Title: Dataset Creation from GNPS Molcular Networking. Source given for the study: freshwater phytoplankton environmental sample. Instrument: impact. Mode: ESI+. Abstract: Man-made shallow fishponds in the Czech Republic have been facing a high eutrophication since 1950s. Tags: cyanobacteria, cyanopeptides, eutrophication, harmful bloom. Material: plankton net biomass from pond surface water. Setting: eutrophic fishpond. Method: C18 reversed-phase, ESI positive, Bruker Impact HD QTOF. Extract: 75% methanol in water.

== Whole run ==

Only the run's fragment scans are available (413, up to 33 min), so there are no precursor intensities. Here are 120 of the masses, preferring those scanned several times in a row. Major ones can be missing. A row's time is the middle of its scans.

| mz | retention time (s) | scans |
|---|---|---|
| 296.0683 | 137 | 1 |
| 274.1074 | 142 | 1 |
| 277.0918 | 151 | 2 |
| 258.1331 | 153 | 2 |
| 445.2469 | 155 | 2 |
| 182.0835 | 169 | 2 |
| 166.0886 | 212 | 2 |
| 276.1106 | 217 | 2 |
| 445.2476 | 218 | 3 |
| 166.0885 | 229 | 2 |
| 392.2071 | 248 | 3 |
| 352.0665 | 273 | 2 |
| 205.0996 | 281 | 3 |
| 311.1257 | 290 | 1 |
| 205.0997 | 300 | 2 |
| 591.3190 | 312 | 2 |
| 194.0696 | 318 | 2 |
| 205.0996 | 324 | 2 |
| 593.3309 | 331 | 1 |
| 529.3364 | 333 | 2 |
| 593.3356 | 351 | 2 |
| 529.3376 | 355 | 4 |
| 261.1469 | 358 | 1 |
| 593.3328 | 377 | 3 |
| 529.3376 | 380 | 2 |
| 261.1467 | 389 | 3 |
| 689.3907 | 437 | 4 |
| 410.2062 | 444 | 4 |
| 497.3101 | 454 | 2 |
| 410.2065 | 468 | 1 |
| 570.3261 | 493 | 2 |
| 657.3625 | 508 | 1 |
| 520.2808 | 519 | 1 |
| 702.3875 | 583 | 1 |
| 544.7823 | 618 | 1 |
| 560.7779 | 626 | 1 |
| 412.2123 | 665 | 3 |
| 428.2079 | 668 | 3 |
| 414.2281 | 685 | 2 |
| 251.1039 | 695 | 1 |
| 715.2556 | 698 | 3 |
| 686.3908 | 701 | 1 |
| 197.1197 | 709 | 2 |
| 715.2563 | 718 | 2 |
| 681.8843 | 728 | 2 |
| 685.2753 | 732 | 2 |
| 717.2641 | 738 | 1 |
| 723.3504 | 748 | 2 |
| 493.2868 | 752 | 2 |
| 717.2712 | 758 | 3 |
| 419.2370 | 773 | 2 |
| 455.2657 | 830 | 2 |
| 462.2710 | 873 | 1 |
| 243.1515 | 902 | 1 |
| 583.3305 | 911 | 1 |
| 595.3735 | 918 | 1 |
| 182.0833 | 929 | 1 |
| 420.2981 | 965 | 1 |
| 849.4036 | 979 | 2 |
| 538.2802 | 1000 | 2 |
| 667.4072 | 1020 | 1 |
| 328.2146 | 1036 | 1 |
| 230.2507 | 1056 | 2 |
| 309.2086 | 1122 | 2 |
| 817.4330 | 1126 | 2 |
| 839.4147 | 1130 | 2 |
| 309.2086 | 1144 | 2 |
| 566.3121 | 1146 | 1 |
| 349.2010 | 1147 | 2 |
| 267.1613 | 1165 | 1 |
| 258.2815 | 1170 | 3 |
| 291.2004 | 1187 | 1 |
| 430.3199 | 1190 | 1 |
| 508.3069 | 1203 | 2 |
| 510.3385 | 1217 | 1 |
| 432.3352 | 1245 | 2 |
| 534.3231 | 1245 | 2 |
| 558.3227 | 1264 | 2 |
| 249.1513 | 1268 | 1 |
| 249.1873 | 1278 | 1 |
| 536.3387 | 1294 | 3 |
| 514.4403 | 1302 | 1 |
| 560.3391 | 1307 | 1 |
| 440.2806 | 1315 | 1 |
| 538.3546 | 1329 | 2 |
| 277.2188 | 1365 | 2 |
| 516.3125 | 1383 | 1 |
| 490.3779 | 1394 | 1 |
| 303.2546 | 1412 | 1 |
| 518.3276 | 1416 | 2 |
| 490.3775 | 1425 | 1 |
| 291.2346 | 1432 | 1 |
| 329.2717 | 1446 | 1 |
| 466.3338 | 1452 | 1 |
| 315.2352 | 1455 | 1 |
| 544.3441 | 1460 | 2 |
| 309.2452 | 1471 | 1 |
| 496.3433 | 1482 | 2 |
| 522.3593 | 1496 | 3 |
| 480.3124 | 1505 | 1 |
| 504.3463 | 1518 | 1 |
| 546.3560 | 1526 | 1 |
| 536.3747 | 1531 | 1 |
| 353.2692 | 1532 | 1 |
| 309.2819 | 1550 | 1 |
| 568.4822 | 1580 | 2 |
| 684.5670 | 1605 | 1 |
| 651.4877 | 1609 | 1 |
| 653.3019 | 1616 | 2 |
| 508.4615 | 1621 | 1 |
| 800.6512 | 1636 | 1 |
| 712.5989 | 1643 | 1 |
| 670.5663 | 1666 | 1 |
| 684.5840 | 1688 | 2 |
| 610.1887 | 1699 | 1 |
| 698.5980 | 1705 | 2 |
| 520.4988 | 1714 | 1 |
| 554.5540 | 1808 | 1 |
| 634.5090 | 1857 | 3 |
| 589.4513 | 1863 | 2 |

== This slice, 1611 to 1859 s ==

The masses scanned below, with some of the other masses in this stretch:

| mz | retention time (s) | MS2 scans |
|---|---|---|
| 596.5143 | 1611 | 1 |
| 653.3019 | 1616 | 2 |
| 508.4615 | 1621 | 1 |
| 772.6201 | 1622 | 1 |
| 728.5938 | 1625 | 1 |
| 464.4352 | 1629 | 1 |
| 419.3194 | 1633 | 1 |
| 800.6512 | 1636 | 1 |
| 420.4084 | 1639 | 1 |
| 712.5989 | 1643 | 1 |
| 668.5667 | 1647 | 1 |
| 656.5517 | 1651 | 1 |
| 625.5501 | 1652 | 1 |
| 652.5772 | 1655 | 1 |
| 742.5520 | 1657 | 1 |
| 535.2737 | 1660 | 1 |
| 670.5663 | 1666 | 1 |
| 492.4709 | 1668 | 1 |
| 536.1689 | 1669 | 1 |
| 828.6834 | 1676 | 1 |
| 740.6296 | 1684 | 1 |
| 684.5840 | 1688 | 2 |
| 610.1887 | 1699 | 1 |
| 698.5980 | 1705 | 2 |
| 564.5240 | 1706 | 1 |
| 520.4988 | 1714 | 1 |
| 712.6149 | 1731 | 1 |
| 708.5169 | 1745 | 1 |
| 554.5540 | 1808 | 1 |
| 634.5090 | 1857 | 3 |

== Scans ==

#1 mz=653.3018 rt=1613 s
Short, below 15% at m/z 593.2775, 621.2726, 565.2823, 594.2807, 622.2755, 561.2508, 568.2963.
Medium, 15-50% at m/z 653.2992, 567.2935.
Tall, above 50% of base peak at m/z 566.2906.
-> Ion C37H41N4O7+, likely [M+H]+ of C37H40N4O7; structure open. Class: Tetrapyrroles and derivatives.
Candidates for C37H40N4O7 [M+H]+, with the chance of each:
C=Cc1c(C)c2cc3nc(c4c5nc(cc6[nH]c(cc1[nH]2)c(C)c6CC)C(C)=C5C(=O)OC4(OC)C(=O)OC)C(CCC(=O)OC)C3C 0.15
C=Cc1c(C)c2cc3nc(c(C(=O)C(=O)OC)c4nc(cc5[nH]c(cc1[nH]2)c(C)c5CC)C(C)=C4C(=O)OC)C(CCC(=O)OC)C3C (in silico) 0.05
something else 0.80
Peak formulas, by exact mass:
653.2992: C37H41N4O7+ (precursor)
621.2726: C36H37N4O6+ (CH4O lost)
593.2775: C35H37N4O5+ (C2H4O2 lost)
566.2906: C36H40NO5+ (CHN3O2 lost)
565.2823: C34H37N4O4+ (C3H4O3 lost)
561.2508: C34H33N4O4+ (C3H8O3 lost)

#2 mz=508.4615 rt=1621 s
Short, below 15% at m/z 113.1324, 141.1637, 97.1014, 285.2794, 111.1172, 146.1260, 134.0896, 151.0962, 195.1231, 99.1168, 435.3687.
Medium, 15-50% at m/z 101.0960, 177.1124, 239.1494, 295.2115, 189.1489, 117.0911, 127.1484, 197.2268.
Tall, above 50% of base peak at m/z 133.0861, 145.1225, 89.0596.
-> Ion C28H62NO6+, likely [M+NH4]+ of C28H58O6; structure open.
Candidates for C28H58O6 [M+NH4]+, with the chance of each:
CCCCCCCCCCCCCCOCCOCCOCCOCCOCCOCCCC (in silico) 0.20
something else 0.80
Peak formulas, by exact mass:
435.3687: C24H51O6+ (C4H11N lost)
295.2115: C14H31O6+
239.1494: C10H23O6+
197.2268: C14H29+
195.1231: C8H19O5+
189.1489: C10H21O3+
151.0962: C6H15O4+
145.1225: C8H17O2+
141.1637: C10H21+
127.1484: C9H19+
117.0911: C6H13O2+
113.1324: C8H17+
111.1172: C8H15+
101.0960: C6H13O+
99.1168: C7H15+
97.1014: C7H13+

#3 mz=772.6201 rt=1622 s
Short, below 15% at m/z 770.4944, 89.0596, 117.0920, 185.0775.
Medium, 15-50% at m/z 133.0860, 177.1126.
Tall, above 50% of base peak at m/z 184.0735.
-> Small ions: 133.0860 C6H13O3+, 89.0596 C4H9O2+. Commonly read as 133.0860 (polyethylene glycol unit), though other structures fit.

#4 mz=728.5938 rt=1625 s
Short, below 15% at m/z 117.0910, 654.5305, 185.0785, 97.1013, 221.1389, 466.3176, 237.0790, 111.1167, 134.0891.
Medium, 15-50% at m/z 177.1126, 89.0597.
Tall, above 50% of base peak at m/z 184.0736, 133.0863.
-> Small ions: 133.0863 C6H13O3+, 117.0910 C6H13O2+, 111.1167 C8H15+, 97.1013 C7H13+, 89.0597 C4H9O2+. Commonly read as 133.0863 (polyethylene glycol unit), 89.0597 (polyethylene glycol unit), though other structures fit.

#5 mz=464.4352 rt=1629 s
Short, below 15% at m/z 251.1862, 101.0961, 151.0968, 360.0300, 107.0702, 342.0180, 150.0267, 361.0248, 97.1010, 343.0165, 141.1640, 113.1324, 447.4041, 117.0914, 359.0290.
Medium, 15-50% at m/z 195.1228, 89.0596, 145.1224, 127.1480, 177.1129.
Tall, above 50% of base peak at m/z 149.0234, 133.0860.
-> Ion C26H58NO5+, likely [M+NH4]+ of C26H54O5; structure open. Class: Organooxygen compounds.
Candidates for C26H54O5 [M+NH4]+, with the chance of each:
CCCCCCCCCCCCCCOCCOCCOCCOCCOCCCC (in silico) 0.13
something else 0.87
Peak formulas, by exact mass:
447.4041: C26H55O5+ (NH3 lost)
251.1862: C12H27O5+
195.1228: C8H19O5+
151.0968: C6H15O4+
145.1224: C8H17O2+
141.1640: C10H21+
127.1480: C9H19+
117.0914: C6H13O2+
113.1324: C8H17+
107.0702: C4H11O3+
101.0961: C6H13O+
97.1010: C7H13+

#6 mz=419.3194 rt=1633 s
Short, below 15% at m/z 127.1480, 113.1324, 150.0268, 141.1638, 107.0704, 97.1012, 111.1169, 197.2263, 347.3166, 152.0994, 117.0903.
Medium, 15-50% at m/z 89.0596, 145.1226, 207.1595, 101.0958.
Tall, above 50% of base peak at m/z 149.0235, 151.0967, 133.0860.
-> Ion C26H43O4+, likely [M+H]+ of C26H42O4; structure open. Class: Benzene and substituted derivatives.
Peak formulas, by exact mass:
207.1595: C10H23O4+
197.2263: C14H29+
151.0967: C6H15O4+
149.0235: C8H5O3+
145.1226: C8H17O2+
141.1638: C10H21+
127.1480: C9H19+
117.0903: C6H13O2+
113.1324: C8H17+
111.1169: C8H15+
107.0704: C4H11O3+
101.0958: C6H13O+
97.1012: C7H13+

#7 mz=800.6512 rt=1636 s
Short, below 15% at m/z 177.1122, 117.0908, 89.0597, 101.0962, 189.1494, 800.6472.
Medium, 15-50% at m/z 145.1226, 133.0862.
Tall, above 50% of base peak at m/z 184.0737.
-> Small ions: 145.1226 C8H17O2+, 133.0862 C6H13O3+, 101.0962 C6H13O+, 89.0597 C4H9O2+. Commonly read as 133.0862 (polyethylene glycol unit), though other structures fit.

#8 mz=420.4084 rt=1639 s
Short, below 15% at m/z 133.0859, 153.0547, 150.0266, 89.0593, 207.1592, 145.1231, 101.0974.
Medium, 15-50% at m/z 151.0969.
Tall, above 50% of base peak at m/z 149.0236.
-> Composition C24H54NO4+; not identified further.

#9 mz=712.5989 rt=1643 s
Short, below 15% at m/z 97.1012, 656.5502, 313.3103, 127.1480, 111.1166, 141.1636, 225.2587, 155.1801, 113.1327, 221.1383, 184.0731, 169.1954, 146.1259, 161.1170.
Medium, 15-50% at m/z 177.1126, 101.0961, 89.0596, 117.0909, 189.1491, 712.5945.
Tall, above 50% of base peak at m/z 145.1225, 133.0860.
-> Tentatively CCCCCCCCCCCCCCCCOCCOCCOCCOCCOCCOCCOCCOCCOCCOCCCC or a related isomer (C38H78O10, [M+NH4]+). Class: Organooxygen compounds.
Candidates for C38H78O10 [M+NH4]+, with the chance of each:
CCCCCCCCCCCCCCCCOCCOCCOCCOCCOCCOCCOCCOCCOCCOCCCC 0.20
CCCCCCCCCCOCCOCCOCCOCCOCCOCCOCCOCCOCCOCCCCCCCCCC 0.07
CCCCCCCCCCCCOCCOCCOCCOCCOCCOCCOCCOCCOCCOCCCCCCCC 0.06
CCCCCCCCCCCCCOCCOCCOCCOCCOCCOCCOCCOCCOCCOCCCCCCC 0.04
something else 0.63
Peak formulas, by exact mass:
712.5945: C38H82NO10+ (precursor)
313.3103: C20H41O2+
189.1491: C10H21O3+
169.1954: C12H25+
161.1170: C8H17O3+
155.1801: C11H23+
145.1225: C8H17O2+
141.1636: C10H21+
127.1480: C9H19+
117.0909: C6H13O2+
113.1327: C8H17+
111.1166: C8H15+
101.0961: C6H13O+
97.1012: C7H13+

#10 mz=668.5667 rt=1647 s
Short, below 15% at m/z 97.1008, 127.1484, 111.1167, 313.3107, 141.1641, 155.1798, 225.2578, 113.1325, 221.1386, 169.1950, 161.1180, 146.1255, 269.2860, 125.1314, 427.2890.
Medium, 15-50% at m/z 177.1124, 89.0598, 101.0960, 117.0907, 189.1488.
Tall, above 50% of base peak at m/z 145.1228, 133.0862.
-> Small ions: 169.1950 C12H25+, 155.1798 C11H23+, 145.1228 C8H17O2+, 141.1641 C10H21+, 133.0862 C6H13O3+, 127.1484 C9H19+, 113.1325 C8H17+, 111.1167 C8H15+, 101.0960 C6H13O+, 97.1008 C7H13+, 89.0598 C4H9O2+. Commonly read as 133.0862 (polyethylene glycol unit), 89.0598 (polyethylene glycol unit), though other structures fit.

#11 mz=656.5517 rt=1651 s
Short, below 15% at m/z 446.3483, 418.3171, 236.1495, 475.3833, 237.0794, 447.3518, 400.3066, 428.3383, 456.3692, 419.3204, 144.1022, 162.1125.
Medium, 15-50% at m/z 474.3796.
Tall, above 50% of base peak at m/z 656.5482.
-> Lipid: DGTS 28:0 (C38H73NO7, [M+H]+).
Peak formulas, by exact mass:
656.5482: C38H74NO7+ (precursor)
474.3796: C26H52NO6+
456.3692: C26H50NO5+
446.3483: C24H48NO6+
428.3383: C24H46NO5+
418.3171: C22H44NO6+
400.3066: C22H42NO5+
236.1495: C10H22NO5+
162.1125: C7H16NO3+
144.1022: C7H14NO2+

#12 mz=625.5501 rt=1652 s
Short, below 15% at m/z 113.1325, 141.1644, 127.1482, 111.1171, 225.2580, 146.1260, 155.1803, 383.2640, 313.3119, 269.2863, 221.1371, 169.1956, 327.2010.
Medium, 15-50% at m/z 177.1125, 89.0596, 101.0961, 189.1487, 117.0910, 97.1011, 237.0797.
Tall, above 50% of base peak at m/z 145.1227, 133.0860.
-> Small ions: 169.1956 C12H25+, 145.1227 C8H17O2+, 141.1644 C10H21+, 133.0860 C6H13O3+, 127.1482 C9H19+, 117.0910 C6H13O2+, 113.1325 C8H17+, 111.1171 C8H15+, 101.0961 C6H13O+, 97.1011 C7H13+, 89.0596 C4H9O2+. Commonly read as 133.0860 (polyethylene glycol unit), 89.0596 (polyethylene glycol unit), though other structures fit.

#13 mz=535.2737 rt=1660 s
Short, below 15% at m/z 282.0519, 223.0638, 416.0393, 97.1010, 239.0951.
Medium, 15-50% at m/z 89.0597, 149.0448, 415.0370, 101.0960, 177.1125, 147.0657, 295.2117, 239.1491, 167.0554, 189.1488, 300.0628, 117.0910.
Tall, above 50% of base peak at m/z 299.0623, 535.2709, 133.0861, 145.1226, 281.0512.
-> Small ions: 145.1226 C8H17O2+, 133.0861 C6H13O3+, 117.0910 C6H13O2+, 101.0960 C6H13O+, 97.1010 C7H13+, 89.0597 C4H9O2+. Commonly read as 133.0861 (polyethylene glycol unit), 89.0597 (polyethylene glycol unit), though other structures fit.

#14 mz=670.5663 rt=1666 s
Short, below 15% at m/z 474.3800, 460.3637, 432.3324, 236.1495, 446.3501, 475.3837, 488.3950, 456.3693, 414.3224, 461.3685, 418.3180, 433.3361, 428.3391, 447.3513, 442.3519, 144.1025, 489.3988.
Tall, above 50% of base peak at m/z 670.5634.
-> Lipid: DGTS 29:0 (C39H75NO7, [M+H]+).
Peak formulas, by exact mass:
670.5634: C39H76NO7+ (precursor)
488.3950: C27H54NO6+
474.3800: C26H52NO6+
460.3637: C25H50NO6+
456.3693: C26H50NO5+
442.3519: C25H48NO5+
432.3324: C23H46NO6+
418.3180: C22H44NO6+
414.3224: C23H44NO5+
236.1495: C10H22NO5+
144.1025: C7H14NO2+

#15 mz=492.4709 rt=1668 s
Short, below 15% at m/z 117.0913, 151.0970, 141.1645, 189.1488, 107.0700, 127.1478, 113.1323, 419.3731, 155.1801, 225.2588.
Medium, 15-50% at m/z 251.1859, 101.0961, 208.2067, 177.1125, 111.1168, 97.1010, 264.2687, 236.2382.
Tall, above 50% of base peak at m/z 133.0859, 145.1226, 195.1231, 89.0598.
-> Small ions: 155.1801 C11H23+, 145.1226 C8H17O2+, 133.0859 C6H13O3+, 127.1478 C9H19+, 117.0913 C6H13O2+, 113.1323 C8H17+, 111.1168 C8H15+, 107.0700 C4H11O3+, 101.0961 C6H13O+, 97.1010 C7H13+, 89.0598 C4H9O2+. Commonly read as 133.0859 (polyethylene glycol unit), 89.0598 (polyethylene glycol unit), though other structures fit.

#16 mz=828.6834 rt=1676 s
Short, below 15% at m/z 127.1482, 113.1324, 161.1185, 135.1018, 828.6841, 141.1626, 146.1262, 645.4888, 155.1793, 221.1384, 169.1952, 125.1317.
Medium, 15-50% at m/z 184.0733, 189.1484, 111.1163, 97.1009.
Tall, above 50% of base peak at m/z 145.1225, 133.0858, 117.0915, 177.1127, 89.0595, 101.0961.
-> Small ions: 169.1952 C12H25+, 155.1793 C11H23+, 145.1225 C8H17O2+, 135.1018 C6H15O3+, 133.0858 C6H13O3+, 127.1482 C9H19+, 125.1317 C9H17+, 117.0915 C6H13O2+, 113.1324 C8H17+, 111.1163 C8H15+, 101.0961 C6H13O+, 97.1009 C7H13+, 89.0595 C4H9O2+. Commonly read as 133.0858 (polyethylene glycol unit), 89.0595 (polyethylene glycol unit), though other structures fit.

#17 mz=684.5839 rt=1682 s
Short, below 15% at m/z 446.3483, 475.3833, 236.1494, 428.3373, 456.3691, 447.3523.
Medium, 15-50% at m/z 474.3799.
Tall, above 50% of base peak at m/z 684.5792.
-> [M+H]+ of DGTS 30:0, C40H77NO7 (rule-based lipid annotation).
Peak formulas, by exact mass:
684.5792: C40H78NO7+ (precursor)
474.3799: C26H52NO6+
456.3691: C26H50NO5+
446.3483: C24H48NO6+
428.3373: C24H46NO5+
236.1494: C10H22NO5+

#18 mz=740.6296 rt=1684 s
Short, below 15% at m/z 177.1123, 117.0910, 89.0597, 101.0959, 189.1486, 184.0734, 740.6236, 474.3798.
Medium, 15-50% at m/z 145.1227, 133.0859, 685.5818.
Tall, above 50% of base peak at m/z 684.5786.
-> Small ions: 145.1227 C8H17O2+, 133.0859 C6H13O3+, 117.0910 C6H13O2+, 89.0597 C4H9O2+. Commonly read as 133.0859 (polyethylene glycol unit), though other structures fit.

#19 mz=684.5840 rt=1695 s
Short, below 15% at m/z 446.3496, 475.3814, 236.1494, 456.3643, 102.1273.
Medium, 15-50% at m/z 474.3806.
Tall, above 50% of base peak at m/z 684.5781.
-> Ion C40H78NO7+, likely [M+H]+ of C40H77NO7; structure open. Class: Glycerolipids.
Peak formulas, by exact mass:
684.5781: C40H78NO7+ (precursor)
474.3806: C26H52NO6+
446.3496: C24H48NO6+
236.1494: C10H22NO5+
102.1273: C6H16N+

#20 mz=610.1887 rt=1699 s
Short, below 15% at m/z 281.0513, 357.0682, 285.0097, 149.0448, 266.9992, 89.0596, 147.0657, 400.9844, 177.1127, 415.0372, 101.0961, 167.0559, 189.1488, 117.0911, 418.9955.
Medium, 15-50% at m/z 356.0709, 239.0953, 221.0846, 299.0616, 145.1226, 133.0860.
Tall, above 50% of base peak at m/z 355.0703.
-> Small ions: 145.1226 C8H17O2+, 133.0860 C6H13O3+, 101.0961 C6H13O+, 89.0596 C4H9O2+. Commonly read as 133.0860 (polyethylene glycol unit), though other structures fit.

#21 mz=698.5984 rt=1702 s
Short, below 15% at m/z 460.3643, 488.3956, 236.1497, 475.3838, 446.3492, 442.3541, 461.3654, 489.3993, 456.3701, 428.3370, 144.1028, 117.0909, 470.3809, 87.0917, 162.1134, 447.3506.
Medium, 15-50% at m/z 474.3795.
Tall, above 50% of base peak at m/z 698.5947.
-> DGTS or DGTA betaine lipid; DGTS 31:0; C41H79NO7; [M+H]+.
Peak formulas, by exact mass:
698.5947: C41H80NO7+ (precursor)
488.3956: C27H54NO6+
474.3795: C26H52NO6+
460.3643: C25H50NO6+
456.3701: C26H50NO5+
446.3492: C24H48NO6+
442.3541: C25H48NO5+
428.3370: C24H46NO5+
236.1497: C10H22NO5+
144.1028: C7H14NO2+
117.0909: C6H13O2+

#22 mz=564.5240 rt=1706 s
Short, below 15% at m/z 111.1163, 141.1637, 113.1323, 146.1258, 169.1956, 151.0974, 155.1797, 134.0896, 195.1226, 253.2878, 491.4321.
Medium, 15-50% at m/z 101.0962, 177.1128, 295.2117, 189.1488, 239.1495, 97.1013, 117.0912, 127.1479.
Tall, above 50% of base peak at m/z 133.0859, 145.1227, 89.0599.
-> Small ions: 169.1956 C12H25+, 155.1797 C11H23+, 145.1227 C8H17O2+, 141.1637 C10H21+, 133.0859 C6H13O3+, 127.1479 C9H19+, 117.0912 C6H13O2+, 113.1323 C8H17+, 111.1163 C8H15+, 101.0962 C6H13O+, 97.1013 C7H13+, 89.0599 C4H9O2+. Commonly read as 133.0859 (polyethylene glycol unit), 89.0599 (polyethylene glycol unit), though other structures fit.

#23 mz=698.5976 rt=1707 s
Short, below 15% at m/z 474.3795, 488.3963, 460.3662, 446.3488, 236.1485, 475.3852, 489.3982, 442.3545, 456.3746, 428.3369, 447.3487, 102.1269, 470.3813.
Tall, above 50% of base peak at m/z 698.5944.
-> Ion C41H80NO7+, likely [M+H]+ of C41H79NO7; structure open. Class: Glycerolipids.
Peak formulas, by exact mass:
698.5944: C41H80NO7+ (precursor)
488.3963: C27H54NO6+
474.3795: C26H52NO6+
470.3813: C27H52NO5+
446.3488: C24H48NO6+
442.3545: C25H48NO5+
428.3369: C24H46NO5+
236.1485: C10H22NO5+
102.1269: C6H16N+

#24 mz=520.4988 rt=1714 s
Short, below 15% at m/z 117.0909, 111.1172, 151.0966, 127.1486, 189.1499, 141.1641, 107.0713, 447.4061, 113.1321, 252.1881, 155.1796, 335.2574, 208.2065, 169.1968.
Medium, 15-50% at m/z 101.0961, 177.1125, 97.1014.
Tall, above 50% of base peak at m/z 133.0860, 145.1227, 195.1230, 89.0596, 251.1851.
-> Tentatively 1-[2-[2-[2-(2-butoxyethoxy)ethoxy]ethoxy]ethoxy]octadecane, CCCCCCCCCCCCCCCCCCOCCOCCOCCOCCOCCCC or a related isomer (C30H62O5, [M+NH4]+).
Peak formulas, by exact mass:
447.4061: C26H55O5+ (C4H11N lost)
251.1851: C12H27O5+
208.2065: C14H26N+
195.1230: C8H19O5+
155.1796: C11H23+
151.0966: C6H15O4+
145.1227: C8H17O2+
141.1641: C10H21+
127.1486: C9H19+
117.0909: C6H13O2+
113.1321: C8H17+
111.1172: C8H15+
101.0961: C6H13O+
97.1014: C7H13+

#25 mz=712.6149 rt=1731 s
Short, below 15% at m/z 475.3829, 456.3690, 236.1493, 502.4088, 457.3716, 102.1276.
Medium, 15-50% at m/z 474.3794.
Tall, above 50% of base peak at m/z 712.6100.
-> Ion C42H82NO7+, likely [M+H]+ of C42H81NO7; structure open. Class: Glycerolipids.
Peak formulas, by exact mass:
712.6100: C42H82NO7+ (precursor)
502.4088: C28H56NO6+
474.3794: C26H52NO6+
456.3690: C26H50NO5+
236.1493: C10H22NO5+
102.1276: C6H16N+

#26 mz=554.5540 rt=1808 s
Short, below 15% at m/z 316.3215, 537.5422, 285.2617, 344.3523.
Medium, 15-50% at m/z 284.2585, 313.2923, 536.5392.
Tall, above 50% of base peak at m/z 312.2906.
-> Ion C35H72NO3+, likely [M+H]+ of C35H71NO3; structure open. Class: Fatty Acyls.
Candidates for C35H71NO3 [M+H]+, with the chance of each:
N-(3-hexadecoxy-2-hydroxypropyl)hexadecanamide, CCCCCCCCCCCCCCCCOCC(O)CNC(=O)CCCCCCCCCCCCCCC 0.17
N-[(2S)-1-hexadecoxy-3-hydroxypropan-2-yl]hexadecanamide, CCCCCCCCCCCCCCCCOCC(CO)NC(=O)CCCCCCCCCCCCCCC 0.13
N-(3-hexadecoxypropyl)-N-hydroxyhexadecanamide, CCCCCCCCCCCCCCCCOCCCN(O)C(=O)CCCCCCCCCCCCCCC 0.03
something else 0.67
Peak formulas, by exact mass:
536.5392: C35H70NO2+ (H2O lost)
344.3523: C21H46NO2+
316.3215: C19H42NO2+
312.2906: C19H38NO2+
284.2585: C17H34NO2+

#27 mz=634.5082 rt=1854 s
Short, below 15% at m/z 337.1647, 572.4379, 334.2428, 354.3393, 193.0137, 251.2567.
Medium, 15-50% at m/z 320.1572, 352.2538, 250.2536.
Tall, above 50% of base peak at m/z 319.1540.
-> Ion C38H68NO6+, likely [M+NH4]+ of C38H64O6; structure open. Class: Benzene and substituted derivatives.
Candidates for C38H64O6 [M+NH4]+, with the chance of each:
CCCCCCCCCCOC(=O)c1ccc(C(=O)OCCCCCCCCC)cc1C(=O)OCCCCCCCCCC (in silico) 0.06
CC(C)CCCCCCCOC(=O)c1ccc(C(=O)OCCCCCCCC(C)C)c(C(=O)OCCCCCCC(C)C)c1 (in silico) 0.04
something else 0.90
Peak formulas, by exact mass:
337.1647: C18H25O6+
319.1540: C18H23O5+
250.2536: C17H32N+
193.0137: C9H5O5+

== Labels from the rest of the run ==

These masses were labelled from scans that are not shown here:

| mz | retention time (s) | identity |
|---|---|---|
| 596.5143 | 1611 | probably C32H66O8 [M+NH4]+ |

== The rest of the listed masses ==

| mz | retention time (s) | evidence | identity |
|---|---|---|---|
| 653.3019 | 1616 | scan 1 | probably C37H40N4O7 [M+H]+ |
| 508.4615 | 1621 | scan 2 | probably C28H58O6 [M+NH4]+ |
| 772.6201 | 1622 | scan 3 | no label |
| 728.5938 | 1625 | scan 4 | no label |
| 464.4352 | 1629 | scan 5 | probably C26H54O5 [M+NH4]+ |
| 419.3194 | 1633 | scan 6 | probably C26H42O4 [M+H]+ |
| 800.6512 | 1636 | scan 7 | no label |
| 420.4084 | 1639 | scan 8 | probably C24H54NO4+ |
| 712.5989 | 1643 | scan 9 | tentatively CCCCCCCCCCCCCCCCOCCOCCOCCOCCOCCOCCOCCOCCOCCOCCCC or an isomer, C38H78O10 [M+NH4]+, usually a lab contaminant |
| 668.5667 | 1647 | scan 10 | no label |
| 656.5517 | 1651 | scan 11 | DGTS 28:0, C38H73NO7 [M+H]+ |
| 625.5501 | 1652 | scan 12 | no label |
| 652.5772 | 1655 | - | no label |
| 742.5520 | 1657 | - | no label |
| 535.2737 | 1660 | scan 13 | no label |
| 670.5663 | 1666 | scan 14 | DGTS 29:0, C39H75NO7 [M+H]+ |
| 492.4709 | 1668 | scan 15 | no label |
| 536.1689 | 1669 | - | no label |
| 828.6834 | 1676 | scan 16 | no label |
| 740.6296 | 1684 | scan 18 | no label |
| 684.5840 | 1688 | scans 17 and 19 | DGTS 30:0, C40H77NO7 [M+H]+ |
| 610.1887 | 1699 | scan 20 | no label |
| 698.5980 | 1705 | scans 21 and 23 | DGTS 31:0, C41H79NO7 [M+H]+ |
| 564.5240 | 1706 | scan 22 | no label |
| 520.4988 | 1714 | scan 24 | tentatively 1-[2-[2-[2-(2-butoxyethoxy)ethoxy]ethoxy]ethoxy]octadecane or an isomer, C30H62O5 [M+NH4]+, usually a lab contaminant |
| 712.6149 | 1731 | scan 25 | probably C42H81NO7 [M+H]+ |
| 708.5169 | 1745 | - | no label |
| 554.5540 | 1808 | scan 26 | probably C35H71NO3 [M+H]+ |
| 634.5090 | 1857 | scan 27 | probably C38H64O6 [M+NH4]+ |